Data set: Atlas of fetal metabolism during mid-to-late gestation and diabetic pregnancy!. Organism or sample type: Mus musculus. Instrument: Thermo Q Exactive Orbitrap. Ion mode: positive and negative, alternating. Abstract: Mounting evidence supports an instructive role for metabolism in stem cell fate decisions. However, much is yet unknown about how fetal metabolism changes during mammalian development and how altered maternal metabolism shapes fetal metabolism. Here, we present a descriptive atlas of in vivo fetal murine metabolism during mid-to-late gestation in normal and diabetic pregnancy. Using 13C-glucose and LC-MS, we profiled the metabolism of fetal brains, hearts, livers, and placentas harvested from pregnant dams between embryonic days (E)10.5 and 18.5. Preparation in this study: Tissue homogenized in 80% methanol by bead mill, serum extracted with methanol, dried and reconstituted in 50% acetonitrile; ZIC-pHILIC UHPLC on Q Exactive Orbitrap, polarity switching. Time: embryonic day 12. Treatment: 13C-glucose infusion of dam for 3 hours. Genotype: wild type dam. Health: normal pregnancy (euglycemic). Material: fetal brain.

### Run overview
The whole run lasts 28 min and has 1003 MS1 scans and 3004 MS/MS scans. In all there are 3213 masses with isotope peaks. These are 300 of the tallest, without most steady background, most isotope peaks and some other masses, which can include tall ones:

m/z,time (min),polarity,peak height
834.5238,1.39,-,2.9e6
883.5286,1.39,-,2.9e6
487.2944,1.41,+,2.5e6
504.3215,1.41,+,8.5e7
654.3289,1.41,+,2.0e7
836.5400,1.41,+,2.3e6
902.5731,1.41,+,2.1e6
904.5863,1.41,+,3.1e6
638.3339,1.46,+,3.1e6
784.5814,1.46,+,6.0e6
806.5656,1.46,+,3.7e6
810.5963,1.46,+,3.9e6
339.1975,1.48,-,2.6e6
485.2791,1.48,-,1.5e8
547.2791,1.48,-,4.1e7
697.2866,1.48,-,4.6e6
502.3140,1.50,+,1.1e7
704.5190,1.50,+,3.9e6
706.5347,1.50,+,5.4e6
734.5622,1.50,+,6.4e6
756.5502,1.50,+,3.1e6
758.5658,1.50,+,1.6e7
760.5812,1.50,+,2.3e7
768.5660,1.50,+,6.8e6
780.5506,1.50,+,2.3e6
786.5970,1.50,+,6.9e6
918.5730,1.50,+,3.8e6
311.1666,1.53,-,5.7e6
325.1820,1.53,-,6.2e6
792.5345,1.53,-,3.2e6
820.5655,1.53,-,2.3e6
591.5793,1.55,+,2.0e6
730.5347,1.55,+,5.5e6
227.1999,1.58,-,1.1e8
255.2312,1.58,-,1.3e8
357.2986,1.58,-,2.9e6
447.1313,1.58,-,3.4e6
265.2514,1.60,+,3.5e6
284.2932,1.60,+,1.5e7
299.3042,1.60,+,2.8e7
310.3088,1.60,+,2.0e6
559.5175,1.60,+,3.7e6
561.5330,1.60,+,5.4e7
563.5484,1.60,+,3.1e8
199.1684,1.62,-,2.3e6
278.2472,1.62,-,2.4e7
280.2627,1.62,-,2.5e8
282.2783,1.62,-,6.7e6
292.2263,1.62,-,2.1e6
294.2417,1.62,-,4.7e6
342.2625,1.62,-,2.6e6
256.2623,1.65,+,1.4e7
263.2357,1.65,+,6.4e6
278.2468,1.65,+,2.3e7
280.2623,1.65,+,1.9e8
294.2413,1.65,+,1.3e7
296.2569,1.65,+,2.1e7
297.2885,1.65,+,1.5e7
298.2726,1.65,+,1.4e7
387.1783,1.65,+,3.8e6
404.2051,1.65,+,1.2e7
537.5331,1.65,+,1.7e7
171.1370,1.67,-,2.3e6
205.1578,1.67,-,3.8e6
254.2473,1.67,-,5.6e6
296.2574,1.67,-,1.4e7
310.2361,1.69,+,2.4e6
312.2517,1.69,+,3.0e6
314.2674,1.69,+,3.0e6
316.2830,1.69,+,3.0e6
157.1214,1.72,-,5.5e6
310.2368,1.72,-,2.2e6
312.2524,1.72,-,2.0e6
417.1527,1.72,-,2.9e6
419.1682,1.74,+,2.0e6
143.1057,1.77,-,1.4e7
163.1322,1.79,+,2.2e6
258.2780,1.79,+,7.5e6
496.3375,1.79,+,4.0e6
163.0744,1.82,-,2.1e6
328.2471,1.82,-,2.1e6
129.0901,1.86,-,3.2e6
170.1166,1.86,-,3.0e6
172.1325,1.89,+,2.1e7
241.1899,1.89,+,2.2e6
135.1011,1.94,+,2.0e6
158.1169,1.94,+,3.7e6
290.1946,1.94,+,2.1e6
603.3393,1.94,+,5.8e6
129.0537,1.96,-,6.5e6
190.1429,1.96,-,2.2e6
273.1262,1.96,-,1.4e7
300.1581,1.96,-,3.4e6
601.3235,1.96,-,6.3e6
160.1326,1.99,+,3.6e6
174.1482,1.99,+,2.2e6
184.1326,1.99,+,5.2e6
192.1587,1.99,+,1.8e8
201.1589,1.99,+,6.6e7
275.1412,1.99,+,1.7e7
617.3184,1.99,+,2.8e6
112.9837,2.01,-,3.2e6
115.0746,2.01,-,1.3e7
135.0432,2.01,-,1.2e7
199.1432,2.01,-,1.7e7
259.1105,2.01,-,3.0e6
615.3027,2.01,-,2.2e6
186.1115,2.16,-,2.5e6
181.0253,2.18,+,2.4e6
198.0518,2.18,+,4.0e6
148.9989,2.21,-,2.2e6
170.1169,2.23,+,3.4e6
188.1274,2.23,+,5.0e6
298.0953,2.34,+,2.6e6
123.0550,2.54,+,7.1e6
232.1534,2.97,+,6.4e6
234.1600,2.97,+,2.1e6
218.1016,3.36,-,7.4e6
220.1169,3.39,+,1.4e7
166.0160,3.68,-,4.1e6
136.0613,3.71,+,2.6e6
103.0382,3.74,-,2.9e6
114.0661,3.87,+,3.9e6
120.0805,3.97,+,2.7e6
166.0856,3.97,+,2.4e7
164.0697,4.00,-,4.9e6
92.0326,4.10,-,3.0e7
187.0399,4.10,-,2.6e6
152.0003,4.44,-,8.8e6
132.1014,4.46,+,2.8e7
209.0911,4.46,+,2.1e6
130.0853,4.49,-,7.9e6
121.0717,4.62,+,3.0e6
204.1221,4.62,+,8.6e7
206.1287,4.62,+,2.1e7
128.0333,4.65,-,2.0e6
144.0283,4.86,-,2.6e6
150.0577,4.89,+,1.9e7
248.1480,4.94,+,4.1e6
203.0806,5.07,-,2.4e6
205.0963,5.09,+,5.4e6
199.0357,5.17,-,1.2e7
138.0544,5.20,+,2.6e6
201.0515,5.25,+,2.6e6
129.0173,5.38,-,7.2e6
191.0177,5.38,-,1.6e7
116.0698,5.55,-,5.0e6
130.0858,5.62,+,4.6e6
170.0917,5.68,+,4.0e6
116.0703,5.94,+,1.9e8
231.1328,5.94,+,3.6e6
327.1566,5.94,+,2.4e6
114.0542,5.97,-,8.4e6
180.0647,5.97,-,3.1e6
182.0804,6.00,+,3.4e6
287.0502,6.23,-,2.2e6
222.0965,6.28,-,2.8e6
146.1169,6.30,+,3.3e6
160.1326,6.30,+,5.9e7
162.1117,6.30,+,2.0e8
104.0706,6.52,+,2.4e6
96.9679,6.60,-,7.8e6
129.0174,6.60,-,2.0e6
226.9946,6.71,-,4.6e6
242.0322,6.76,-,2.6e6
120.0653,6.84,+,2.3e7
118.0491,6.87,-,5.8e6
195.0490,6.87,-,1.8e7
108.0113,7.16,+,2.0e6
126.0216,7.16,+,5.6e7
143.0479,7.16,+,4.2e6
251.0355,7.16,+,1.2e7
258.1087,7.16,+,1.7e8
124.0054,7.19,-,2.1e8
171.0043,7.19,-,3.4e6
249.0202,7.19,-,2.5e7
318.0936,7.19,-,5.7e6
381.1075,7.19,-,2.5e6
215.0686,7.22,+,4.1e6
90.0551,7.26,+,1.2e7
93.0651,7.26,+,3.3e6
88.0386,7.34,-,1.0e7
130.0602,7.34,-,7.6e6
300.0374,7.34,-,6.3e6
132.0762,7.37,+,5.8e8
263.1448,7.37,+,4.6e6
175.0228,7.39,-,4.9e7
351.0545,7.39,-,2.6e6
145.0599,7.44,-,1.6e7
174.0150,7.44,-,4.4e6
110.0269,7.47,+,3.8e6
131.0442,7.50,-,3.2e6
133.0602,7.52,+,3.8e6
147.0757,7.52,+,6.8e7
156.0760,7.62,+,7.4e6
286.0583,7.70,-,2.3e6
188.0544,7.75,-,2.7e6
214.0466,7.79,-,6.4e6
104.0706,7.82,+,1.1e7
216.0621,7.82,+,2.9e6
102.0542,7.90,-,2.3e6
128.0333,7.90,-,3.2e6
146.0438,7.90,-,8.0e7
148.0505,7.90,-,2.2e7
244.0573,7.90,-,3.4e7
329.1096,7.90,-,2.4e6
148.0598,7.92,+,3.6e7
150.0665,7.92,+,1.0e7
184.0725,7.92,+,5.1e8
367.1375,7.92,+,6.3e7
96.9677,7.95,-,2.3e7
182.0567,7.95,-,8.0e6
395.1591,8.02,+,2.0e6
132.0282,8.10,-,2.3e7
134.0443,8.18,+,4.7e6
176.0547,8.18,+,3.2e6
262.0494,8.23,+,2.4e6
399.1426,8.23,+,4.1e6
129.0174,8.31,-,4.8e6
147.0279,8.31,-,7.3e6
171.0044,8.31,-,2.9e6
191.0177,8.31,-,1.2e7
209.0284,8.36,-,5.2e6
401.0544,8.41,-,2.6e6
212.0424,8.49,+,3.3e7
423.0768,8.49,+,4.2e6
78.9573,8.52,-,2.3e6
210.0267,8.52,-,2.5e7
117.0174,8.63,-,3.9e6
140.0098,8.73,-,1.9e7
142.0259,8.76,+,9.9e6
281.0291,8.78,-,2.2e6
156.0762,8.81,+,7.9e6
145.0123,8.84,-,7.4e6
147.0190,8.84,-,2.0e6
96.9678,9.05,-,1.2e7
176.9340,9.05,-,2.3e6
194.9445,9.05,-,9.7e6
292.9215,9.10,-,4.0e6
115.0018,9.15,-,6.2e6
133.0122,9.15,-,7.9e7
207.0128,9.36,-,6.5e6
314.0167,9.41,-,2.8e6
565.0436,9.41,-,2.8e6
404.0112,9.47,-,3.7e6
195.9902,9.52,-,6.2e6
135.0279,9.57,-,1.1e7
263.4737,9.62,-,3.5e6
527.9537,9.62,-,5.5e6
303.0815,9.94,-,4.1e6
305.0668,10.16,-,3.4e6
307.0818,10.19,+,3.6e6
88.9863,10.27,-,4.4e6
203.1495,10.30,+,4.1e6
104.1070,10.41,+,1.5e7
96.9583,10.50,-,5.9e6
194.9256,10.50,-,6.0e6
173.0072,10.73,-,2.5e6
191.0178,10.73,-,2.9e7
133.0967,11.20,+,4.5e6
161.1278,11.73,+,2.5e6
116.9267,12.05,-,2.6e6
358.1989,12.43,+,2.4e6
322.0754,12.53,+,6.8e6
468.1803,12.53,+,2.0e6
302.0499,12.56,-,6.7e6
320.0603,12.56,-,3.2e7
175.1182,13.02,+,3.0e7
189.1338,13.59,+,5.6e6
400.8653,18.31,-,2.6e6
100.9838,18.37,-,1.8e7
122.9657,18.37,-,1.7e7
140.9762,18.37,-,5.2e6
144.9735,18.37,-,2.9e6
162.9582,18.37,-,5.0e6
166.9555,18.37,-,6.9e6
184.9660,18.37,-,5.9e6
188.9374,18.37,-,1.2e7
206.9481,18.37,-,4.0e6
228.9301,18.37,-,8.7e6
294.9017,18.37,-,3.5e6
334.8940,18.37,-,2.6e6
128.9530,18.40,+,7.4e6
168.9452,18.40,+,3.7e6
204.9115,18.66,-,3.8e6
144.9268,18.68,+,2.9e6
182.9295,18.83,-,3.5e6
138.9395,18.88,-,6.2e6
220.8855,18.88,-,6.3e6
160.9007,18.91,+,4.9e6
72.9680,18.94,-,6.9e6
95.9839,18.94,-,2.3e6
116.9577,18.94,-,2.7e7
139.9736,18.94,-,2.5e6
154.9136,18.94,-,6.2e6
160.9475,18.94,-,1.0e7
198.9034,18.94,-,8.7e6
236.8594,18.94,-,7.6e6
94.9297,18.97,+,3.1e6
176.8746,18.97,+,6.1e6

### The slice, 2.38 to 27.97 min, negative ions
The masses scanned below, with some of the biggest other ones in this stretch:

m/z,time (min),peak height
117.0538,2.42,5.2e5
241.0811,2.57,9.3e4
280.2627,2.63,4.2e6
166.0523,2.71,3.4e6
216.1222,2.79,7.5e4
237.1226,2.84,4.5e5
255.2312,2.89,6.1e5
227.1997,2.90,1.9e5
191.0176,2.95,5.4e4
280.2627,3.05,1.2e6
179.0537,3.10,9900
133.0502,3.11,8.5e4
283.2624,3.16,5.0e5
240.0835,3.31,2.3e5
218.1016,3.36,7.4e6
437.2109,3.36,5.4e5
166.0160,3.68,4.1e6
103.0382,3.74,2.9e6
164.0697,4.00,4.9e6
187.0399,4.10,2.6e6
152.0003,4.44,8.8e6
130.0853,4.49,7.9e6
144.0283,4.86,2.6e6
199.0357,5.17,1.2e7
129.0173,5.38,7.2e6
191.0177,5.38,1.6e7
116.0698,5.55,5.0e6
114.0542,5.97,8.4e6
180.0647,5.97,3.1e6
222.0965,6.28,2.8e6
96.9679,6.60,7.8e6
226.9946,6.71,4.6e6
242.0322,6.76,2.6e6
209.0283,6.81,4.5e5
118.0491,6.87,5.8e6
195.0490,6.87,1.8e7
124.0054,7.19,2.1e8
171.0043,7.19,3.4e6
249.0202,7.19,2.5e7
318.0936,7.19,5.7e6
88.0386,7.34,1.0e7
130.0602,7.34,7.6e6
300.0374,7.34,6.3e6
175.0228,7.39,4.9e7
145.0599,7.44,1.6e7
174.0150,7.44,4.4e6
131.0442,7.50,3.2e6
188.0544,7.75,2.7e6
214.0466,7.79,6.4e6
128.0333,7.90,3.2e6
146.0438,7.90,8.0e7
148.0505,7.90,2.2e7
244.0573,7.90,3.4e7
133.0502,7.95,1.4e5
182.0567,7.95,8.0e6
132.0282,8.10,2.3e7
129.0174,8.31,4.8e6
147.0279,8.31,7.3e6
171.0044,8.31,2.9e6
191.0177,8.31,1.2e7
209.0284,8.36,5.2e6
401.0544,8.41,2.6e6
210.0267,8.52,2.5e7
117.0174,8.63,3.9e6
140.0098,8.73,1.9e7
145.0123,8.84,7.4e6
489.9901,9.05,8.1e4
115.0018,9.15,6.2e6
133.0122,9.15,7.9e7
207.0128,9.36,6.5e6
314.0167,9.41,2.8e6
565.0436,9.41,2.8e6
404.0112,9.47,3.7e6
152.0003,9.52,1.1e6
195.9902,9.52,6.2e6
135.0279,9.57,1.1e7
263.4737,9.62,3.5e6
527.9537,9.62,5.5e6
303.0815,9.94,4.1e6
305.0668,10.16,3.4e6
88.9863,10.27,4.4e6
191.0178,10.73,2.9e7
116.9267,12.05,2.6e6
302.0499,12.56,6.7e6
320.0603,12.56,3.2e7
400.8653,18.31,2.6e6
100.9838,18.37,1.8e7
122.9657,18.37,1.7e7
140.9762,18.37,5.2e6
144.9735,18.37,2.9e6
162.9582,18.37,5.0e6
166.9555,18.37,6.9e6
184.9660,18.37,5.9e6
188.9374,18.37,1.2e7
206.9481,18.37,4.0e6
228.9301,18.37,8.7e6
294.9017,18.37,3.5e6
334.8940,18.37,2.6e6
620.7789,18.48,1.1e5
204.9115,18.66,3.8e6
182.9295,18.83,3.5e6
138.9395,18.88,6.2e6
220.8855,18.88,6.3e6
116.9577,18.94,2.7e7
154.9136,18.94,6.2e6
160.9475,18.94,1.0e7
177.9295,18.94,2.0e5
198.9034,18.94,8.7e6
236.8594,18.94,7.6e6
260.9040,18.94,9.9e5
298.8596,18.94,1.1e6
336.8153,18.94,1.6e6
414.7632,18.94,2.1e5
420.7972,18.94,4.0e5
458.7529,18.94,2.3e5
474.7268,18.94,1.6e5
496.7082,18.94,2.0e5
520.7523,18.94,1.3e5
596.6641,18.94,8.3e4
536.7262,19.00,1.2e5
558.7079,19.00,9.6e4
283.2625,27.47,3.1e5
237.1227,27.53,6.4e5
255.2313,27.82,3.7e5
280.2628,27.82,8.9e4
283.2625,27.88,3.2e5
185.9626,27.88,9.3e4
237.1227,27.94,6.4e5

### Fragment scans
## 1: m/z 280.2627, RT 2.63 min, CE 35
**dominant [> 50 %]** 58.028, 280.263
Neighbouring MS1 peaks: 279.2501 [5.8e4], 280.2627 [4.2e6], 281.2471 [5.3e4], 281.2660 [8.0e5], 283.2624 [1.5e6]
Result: Tentative composition C18H34NO-.

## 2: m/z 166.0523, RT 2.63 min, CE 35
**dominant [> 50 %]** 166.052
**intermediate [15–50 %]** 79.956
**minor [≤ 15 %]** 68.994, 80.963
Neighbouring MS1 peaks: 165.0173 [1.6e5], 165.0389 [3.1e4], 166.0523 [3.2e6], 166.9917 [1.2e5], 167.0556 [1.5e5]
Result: Reads as inorganic or metal-containing ion. A better scan would help confirm this. Confidence 0.78.

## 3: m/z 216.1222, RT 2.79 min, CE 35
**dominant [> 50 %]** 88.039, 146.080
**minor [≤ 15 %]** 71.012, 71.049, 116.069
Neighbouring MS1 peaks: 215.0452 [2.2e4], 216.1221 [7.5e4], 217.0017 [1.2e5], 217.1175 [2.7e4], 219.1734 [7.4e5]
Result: The ion is C10H18NO4-. A better scan would help confirm this. Some main peaks are unassigned, so the spectrum may be mixed.

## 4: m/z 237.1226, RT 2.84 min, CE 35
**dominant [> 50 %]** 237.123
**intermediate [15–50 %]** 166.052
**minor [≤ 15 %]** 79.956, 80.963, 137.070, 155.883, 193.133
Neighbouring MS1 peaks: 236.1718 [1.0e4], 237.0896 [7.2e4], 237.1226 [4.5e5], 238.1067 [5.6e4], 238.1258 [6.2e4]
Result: Tentative composition C12H17N2O3-. A better scan would help confirm this.

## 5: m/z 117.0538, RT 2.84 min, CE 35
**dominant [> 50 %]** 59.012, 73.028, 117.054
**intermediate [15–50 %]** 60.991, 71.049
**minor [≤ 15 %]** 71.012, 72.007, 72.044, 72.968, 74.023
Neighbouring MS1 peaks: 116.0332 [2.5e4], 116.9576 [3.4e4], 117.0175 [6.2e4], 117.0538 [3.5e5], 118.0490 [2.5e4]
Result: Precursor loses CH2O2 to 71.049, C4H8 to 60.991.

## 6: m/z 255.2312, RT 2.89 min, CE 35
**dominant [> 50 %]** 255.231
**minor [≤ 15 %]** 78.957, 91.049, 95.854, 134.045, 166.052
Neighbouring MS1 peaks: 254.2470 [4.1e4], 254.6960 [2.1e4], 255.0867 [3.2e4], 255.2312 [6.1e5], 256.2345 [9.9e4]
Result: Tentative composition C16H31O2-.

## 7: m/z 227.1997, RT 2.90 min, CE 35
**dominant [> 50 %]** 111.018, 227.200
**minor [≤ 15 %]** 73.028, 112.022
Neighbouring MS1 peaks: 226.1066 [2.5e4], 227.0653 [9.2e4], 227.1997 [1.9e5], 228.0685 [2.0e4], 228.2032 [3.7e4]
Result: Tentative composition C14H27O2-.

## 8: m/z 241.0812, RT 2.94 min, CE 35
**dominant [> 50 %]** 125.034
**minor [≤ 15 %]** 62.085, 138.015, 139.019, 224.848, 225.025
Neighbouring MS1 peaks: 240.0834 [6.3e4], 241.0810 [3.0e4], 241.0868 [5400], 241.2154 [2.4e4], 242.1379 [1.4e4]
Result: Tentatively Thymidine, Cc1cn(C2CC(O)C(CO)O2)c(=O)[nH]c1=O (C10H14N2O5, [M-H]-). Confidence 0.52. The spectrum may be mixed.
Chance of each structure for C10H14N2O5 [M-H]-: 0.52 Thymidine, Cc1cn(C2CC(O)C(CO)O2)c(=O)[nH]c1=O | 0.48 none of these

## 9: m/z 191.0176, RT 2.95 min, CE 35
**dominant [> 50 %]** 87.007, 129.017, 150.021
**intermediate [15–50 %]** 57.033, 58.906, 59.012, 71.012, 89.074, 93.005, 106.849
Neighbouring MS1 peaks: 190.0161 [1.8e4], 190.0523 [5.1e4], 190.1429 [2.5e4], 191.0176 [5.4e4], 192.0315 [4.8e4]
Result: The ion is C6H7O7-. Some main peaks are unassigned, so the spectrum may be mixed.

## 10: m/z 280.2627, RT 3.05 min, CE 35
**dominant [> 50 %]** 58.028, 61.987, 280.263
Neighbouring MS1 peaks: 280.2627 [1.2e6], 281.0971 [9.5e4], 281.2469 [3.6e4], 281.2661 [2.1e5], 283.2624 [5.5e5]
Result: The ion is C18H34NO-. A better scan would help confirm this. Some main peaks are unassigned, so the spectrum may be mixed.

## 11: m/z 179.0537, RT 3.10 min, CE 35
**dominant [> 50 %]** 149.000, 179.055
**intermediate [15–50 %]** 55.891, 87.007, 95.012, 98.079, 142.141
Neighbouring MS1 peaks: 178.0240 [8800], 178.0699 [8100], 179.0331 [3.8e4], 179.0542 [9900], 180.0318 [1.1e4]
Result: Tentative composition C6H11O6-. A better scan would help confirm this. Some main peaks are unassigned, so the spectrum may be mixed. The spectrum may be mixed.

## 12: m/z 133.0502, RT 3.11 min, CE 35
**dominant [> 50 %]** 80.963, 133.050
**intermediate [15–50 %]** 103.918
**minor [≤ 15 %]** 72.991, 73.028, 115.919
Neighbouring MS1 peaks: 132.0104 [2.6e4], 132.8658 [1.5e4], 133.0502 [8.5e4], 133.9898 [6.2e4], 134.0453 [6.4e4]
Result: Tentative composition C5H9O4-.

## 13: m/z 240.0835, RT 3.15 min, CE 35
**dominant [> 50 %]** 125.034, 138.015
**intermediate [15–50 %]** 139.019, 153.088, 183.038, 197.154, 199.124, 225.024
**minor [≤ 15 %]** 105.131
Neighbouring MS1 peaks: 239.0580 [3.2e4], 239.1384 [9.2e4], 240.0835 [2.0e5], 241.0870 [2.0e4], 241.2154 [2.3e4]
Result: The ion is C9H15NNaO5-. This ion alone may not settle the call. Some main peaks are unassigned, so the spectrum may be mixed.

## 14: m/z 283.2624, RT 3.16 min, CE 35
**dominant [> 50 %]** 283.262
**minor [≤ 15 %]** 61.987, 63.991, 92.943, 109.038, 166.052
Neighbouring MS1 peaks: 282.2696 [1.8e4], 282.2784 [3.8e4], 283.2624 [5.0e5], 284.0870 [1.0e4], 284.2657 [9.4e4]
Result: Tentative composition C18H35O2-.

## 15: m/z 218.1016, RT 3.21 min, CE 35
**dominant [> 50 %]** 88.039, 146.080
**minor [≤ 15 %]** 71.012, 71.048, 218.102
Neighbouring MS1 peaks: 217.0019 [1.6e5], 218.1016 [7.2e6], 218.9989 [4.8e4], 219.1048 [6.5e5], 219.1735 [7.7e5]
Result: The ion is C9H16NO5-.

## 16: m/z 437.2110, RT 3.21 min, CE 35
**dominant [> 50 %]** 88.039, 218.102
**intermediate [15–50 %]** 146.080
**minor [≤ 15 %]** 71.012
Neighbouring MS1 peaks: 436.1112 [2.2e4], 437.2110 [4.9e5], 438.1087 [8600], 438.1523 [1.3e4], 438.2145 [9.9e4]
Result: Comes out with scan 15, and together they fit one molecule, C9H17NO5, as [M-H]- there and [2M-H]- here. So this ion is probably C18H33N2O10-.

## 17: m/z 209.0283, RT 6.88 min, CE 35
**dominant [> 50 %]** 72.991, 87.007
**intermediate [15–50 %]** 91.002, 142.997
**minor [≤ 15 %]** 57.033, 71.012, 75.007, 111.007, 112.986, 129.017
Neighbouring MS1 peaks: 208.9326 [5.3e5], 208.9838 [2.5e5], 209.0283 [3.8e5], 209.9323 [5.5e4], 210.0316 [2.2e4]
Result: Tentative composition C6H9O8-. This ion alone may not settle the call. Some main peaks are unassigned, so the spectrum may be mixed. The spectrum may be mixed.

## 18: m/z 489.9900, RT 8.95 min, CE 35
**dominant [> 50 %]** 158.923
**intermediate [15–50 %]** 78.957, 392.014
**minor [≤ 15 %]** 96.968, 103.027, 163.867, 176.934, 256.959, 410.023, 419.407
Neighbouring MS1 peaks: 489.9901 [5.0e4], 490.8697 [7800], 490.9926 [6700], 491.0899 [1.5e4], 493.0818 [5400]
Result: Tentatively Deoxyadenosine triphosphate, Nc1ncnc2c1ncn2C1CC(O)C(COP(=O)(O)OP(=O)(O)OP(=O)(O)O)O1 (C10H16N5O12P3, [M-H]-). Some main peaks are unassigned, so the spectrum may be mixed.

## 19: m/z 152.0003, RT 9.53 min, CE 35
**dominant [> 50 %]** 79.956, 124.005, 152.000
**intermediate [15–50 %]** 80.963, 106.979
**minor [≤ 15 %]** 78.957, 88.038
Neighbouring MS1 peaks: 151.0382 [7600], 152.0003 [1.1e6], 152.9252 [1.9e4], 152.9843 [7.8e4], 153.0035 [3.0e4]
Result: Precursor loses CO to 124.005, CH3NO to 106.979.

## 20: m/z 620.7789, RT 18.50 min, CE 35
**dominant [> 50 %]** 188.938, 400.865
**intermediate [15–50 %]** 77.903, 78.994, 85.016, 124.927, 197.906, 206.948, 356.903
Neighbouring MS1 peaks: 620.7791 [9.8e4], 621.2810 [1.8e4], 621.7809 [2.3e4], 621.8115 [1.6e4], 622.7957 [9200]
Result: Reads as inorganic or metal-containing ion. Confidence 0.65.

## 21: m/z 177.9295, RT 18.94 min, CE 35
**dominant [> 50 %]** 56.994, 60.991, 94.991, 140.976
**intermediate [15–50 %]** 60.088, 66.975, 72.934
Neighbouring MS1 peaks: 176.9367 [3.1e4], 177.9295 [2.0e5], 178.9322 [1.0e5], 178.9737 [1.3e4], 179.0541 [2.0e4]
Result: Reads as inorganic or metal-containing ion. A better scan would help confirm this. Confidence 0.78.

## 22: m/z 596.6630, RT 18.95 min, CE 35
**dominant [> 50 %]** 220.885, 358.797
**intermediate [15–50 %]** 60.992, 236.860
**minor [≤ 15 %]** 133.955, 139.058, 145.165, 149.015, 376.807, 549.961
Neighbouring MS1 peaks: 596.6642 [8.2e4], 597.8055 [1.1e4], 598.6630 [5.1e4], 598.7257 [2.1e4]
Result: Reads as inorganic or metal-containing ion. Confidence 0.80.

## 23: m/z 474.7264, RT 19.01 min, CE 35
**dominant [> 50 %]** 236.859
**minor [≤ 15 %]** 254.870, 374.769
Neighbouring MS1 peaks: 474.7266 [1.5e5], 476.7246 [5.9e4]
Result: Reads as inorganic or metal-containing ion. A better scan would help confirm this. Confidence 0.78.

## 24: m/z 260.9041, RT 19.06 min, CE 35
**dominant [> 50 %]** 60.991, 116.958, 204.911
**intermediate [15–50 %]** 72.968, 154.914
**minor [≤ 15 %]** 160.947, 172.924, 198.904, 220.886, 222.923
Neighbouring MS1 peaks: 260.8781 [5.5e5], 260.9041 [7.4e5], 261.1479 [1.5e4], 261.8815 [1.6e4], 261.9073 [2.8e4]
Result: Reads as inorganic or metal-containing ion. Confidence 0.80.

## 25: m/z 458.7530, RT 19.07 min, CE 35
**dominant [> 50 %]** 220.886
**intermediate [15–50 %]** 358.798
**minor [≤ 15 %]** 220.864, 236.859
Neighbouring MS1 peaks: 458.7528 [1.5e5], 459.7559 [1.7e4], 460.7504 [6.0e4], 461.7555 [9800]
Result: Reads as inorganic or metal-containing ion. Confidence 0.80.

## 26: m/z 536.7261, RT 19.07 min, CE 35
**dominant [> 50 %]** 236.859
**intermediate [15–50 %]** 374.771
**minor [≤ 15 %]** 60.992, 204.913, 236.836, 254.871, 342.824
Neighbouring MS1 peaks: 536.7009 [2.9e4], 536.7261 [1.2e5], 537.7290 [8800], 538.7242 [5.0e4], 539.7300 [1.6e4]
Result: Reads as inorganic or metal-containing ion. Confidence 0.80.

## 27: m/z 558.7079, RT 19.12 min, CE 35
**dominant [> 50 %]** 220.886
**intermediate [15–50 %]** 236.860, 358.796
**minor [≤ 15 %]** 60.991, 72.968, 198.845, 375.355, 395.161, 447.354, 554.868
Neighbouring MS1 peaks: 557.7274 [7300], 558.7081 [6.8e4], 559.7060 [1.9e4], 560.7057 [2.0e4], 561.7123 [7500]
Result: Reads as inorganic or metal-containing ion. Confidence 0.80.

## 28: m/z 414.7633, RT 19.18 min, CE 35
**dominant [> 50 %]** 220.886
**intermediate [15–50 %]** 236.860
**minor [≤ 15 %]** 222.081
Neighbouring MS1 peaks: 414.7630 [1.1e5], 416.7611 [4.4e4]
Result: Reads as inorganic or metal-containing ion. Confidence 0.65.

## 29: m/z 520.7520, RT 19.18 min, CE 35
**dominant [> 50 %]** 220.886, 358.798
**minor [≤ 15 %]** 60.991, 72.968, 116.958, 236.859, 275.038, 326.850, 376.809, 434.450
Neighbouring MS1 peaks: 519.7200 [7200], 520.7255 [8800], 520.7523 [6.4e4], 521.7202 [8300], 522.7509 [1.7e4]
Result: Reads as inorganic or metal-containing ion. Confidence 0.80.

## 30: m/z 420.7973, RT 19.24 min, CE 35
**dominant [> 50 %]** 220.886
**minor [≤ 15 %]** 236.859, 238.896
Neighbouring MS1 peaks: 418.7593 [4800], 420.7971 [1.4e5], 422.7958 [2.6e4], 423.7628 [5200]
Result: Reads as inorganic or metal-containing ion. Confidence 0.80.

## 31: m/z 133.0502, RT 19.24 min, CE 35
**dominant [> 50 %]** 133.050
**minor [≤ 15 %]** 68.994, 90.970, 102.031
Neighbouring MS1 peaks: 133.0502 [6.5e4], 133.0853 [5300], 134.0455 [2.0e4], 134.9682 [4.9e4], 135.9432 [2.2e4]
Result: Tentative composition C5H9O4-.

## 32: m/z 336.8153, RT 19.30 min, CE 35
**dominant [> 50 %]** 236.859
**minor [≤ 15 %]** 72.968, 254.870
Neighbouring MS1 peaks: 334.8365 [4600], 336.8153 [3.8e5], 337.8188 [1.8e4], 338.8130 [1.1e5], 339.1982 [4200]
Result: Reads as inorganic or metal-containing ion. Confidence 0.80.

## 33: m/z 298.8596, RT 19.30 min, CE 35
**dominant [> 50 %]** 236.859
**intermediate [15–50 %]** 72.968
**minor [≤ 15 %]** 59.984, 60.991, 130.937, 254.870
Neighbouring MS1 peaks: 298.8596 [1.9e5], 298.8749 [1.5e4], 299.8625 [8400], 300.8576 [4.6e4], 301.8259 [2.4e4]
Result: Reads as inorganic or metal-containing ion. Confidence 0.80.

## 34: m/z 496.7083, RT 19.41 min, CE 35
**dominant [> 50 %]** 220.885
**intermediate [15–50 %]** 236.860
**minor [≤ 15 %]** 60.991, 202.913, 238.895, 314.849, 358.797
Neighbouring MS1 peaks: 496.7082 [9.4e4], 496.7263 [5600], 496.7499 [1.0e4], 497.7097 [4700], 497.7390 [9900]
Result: Reads as inorganic or metal-containing ion. Confidence 0.80.

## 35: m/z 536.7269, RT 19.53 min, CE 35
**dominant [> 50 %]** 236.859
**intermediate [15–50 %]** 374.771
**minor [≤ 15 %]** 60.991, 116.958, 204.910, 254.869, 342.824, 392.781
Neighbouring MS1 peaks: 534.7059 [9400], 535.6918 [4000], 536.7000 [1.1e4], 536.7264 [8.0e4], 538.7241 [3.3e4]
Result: Reads as inorganic or metal-containing ion. Confidence 0.80.

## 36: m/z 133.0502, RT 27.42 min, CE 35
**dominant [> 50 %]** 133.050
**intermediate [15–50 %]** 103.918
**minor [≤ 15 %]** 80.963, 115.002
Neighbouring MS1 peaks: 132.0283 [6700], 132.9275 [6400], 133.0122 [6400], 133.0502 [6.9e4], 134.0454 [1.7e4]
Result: Tentative composition C5H9O4-.

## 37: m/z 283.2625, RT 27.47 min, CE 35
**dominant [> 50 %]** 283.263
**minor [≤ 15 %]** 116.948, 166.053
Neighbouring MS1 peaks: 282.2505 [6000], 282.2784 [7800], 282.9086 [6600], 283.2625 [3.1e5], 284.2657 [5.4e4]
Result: The ion is C18H35O2-. A better scan would help confirm this.

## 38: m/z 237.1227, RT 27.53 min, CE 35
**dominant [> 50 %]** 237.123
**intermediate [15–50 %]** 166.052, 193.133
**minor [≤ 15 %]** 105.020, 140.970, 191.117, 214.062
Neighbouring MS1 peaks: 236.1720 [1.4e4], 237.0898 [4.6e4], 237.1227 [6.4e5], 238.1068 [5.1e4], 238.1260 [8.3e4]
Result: Tentative composition C12H17N2O3-. A better scan would help confirm this.

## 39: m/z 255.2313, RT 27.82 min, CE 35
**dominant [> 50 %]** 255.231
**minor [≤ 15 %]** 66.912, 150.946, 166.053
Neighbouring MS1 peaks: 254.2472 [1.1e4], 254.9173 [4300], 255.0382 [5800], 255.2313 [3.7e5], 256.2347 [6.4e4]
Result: Tentative composition C16H31O2-.

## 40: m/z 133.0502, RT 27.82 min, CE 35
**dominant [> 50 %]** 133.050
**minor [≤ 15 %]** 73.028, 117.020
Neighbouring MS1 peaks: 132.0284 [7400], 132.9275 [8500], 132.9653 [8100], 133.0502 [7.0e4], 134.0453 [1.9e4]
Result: Tentative composition C5H9O4-. A better scan would help confirm this.

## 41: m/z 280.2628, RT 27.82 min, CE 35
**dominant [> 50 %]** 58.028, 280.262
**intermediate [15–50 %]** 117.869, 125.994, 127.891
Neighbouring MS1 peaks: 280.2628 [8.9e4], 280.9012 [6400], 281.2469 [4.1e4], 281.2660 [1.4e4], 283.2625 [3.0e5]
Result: Tentative composition C18H34NO-. Some main peaks are unassigned, so the spectrum may be mixed.

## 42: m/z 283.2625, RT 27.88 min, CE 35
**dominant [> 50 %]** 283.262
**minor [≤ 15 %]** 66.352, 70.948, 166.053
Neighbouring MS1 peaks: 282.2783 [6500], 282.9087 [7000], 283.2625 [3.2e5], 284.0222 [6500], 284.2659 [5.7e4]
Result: The ion is C18H35O2-. A better scan would help confirm this.

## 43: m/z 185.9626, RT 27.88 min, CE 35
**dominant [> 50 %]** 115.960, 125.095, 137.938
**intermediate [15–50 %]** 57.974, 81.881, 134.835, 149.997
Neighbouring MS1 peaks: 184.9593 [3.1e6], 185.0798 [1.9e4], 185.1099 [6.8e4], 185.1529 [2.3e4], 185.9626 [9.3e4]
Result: Reads as inorganic or metal-containing ion. Confidence 0.80.

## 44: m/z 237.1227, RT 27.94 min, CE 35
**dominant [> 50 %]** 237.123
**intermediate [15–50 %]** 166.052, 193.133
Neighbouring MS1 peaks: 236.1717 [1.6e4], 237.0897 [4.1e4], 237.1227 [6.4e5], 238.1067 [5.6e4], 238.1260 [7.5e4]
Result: Tentative composition C12H17N2O3-. A better scan would help confirm this.

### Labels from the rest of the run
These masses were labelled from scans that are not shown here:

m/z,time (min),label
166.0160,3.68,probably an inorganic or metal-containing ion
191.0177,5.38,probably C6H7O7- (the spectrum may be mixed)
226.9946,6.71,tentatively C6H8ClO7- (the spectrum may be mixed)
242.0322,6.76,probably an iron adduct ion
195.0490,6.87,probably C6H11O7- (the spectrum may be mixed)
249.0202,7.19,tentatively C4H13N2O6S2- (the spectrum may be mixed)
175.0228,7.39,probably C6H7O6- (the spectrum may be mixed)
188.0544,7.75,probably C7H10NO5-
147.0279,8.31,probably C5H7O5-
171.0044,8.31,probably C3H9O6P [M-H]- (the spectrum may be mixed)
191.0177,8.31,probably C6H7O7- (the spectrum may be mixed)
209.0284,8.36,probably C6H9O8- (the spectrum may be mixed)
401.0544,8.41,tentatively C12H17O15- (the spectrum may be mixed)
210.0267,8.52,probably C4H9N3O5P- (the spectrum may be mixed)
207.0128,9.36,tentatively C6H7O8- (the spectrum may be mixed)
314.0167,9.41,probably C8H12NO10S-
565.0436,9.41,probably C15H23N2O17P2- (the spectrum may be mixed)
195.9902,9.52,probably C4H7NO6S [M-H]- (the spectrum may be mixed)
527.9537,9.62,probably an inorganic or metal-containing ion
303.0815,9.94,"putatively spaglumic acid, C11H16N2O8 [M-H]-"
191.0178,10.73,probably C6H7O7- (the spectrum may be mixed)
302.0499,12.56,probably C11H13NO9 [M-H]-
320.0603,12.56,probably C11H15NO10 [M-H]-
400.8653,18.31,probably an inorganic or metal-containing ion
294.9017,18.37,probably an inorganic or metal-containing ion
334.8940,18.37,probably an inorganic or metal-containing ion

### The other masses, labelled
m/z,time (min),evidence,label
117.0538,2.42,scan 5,unknown
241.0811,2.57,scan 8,"tentatively Thymidine, C10H14N2O5 [M-H]- (the spectrum may be mixed)"
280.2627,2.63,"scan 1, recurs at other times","tentatively C18H34NO- (perhaps background, or a peak's tail)"
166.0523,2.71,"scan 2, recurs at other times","probably an inorganic or metal-containing ion (perhaps background, or a peak's tail)"
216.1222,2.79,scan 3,probably C10H18NO4- (the spectrum may be mixed)
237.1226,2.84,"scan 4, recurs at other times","tentatively C12H17N2O3- (perhaps background, or a peak's tail)"
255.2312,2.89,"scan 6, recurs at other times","tentatively C16H31O2- (perhaps background, or a peak's tail)"
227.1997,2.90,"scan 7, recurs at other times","tentatively C14H27O2- (perhaps background, or a peak's tail)"
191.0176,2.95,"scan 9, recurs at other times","probably C6H7O7- (the spectrum may be mixed) (perhaps background, or a peak's tail)"
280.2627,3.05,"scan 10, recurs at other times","probably C18H34NO- (the spectrum may be mixed) (perhaps background, or a peak's tail)"
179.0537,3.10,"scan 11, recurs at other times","tentatively C6H11O6- (the spectrum may be mixed) (perhaps background, or a peak's tail)"
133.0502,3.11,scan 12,tentatively C5H9O4-
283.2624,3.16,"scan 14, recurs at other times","tentatively C18H35O2- (perhaps background, or a peak's tail)"
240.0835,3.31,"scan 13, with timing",probably [M+Na-2H]- of the molecule that gives 218.1016 (C9H17NO5)
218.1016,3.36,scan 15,"probably C9H16NO5-, which with 240.0835 and 437.2109 fits [M-H]- of C9H17NO5"
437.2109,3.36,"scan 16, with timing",probably [2M-H]- of the molecule that gives 218.1016 (C9H17NO5)
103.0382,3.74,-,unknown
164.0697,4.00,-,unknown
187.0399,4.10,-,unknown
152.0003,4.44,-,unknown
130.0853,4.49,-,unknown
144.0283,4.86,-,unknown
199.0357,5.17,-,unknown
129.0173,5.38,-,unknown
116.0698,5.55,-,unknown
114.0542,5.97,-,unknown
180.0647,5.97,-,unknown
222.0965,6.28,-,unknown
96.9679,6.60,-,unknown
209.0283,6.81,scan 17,tentatively C6H9O8- (the spectrum may be mixed)
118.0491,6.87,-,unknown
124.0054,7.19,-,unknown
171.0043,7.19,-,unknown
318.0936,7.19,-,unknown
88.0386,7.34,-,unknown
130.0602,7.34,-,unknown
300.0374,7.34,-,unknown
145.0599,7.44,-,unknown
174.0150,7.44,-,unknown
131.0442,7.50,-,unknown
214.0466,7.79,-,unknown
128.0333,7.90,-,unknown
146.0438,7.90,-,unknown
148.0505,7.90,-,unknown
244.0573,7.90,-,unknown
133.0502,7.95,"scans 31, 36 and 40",tentatively C5H9O4-
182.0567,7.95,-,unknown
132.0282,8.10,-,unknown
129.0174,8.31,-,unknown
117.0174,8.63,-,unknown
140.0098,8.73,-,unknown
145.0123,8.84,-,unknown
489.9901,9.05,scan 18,"tentatively Deoxyadenosine triphosphate, C10H16N5O12P3 [M-H]- (the spectrum may be mixed)"
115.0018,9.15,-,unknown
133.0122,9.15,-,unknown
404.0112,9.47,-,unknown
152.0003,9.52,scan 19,unknown
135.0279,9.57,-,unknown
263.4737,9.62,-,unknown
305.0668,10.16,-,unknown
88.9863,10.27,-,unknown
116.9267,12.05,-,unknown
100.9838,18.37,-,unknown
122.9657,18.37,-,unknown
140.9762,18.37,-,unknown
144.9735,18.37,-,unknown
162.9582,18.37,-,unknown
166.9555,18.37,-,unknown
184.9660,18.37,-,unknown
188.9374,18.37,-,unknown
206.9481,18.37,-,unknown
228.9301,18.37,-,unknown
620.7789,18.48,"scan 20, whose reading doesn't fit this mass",unknown
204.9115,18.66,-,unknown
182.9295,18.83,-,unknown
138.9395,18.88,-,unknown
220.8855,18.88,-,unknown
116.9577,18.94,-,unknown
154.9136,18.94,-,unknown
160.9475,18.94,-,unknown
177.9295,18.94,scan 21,probably an inorganic or metal-containing ion
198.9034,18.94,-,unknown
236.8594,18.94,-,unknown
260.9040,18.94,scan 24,probably an inorganic or metal-containing ion
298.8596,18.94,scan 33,probably an inorganic or metal-containing ion
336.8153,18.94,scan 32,probably an inorganic or metal-containing ion
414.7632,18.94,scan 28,probably an inorganic or metal-containing ion
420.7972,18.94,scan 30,probably an inorganic or metal-containing ion
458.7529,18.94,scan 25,probably an inorganic or metal-containing ion
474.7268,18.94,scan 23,probably an inorganic or metal-containing ion
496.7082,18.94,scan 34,probably an inorganic or metal-containing ion
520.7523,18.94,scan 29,probably an inorganic or metal-containing ion
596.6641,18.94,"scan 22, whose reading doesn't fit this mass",unknown
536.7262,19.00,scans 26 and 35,probably an inorganic or metal-containing ion
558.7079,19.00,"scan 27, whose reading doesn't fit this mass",unknown
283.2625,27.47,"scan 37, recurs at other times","probably C18H35O2- (perhaps background, or a peak's tail)"
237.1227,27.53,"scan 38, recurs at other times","tentatively C12H17N2O3- (perhaps background, or a peak's tail)"
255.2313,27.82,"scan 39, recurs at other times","tentatively C16H31O2- (perhaps background, or a peak's tail)"
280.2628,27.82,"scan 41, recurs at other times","tentatively C18H34NO- (the spectrum may be mixed) (perhaps background, or a peak's tail)"
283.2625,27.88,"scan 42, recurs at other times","probably C18H35O2- (perhaps background, or a peak's tail)"
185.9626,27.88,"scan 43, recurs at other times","probably an inorganic or metal-containing ion (perhaps background, or a peak's tail)"
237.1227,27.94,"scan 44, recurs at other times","tentatively C12H17N2O3- (perhaps background, or a peak's tail)"

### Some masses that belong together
- At 3.36 min, 3 masses probably come from one molecule, C9H17NO5: 218.1016 [M-H]-, 240.0835 [M+Na-2H]- and 437.2109 [2M-H]-.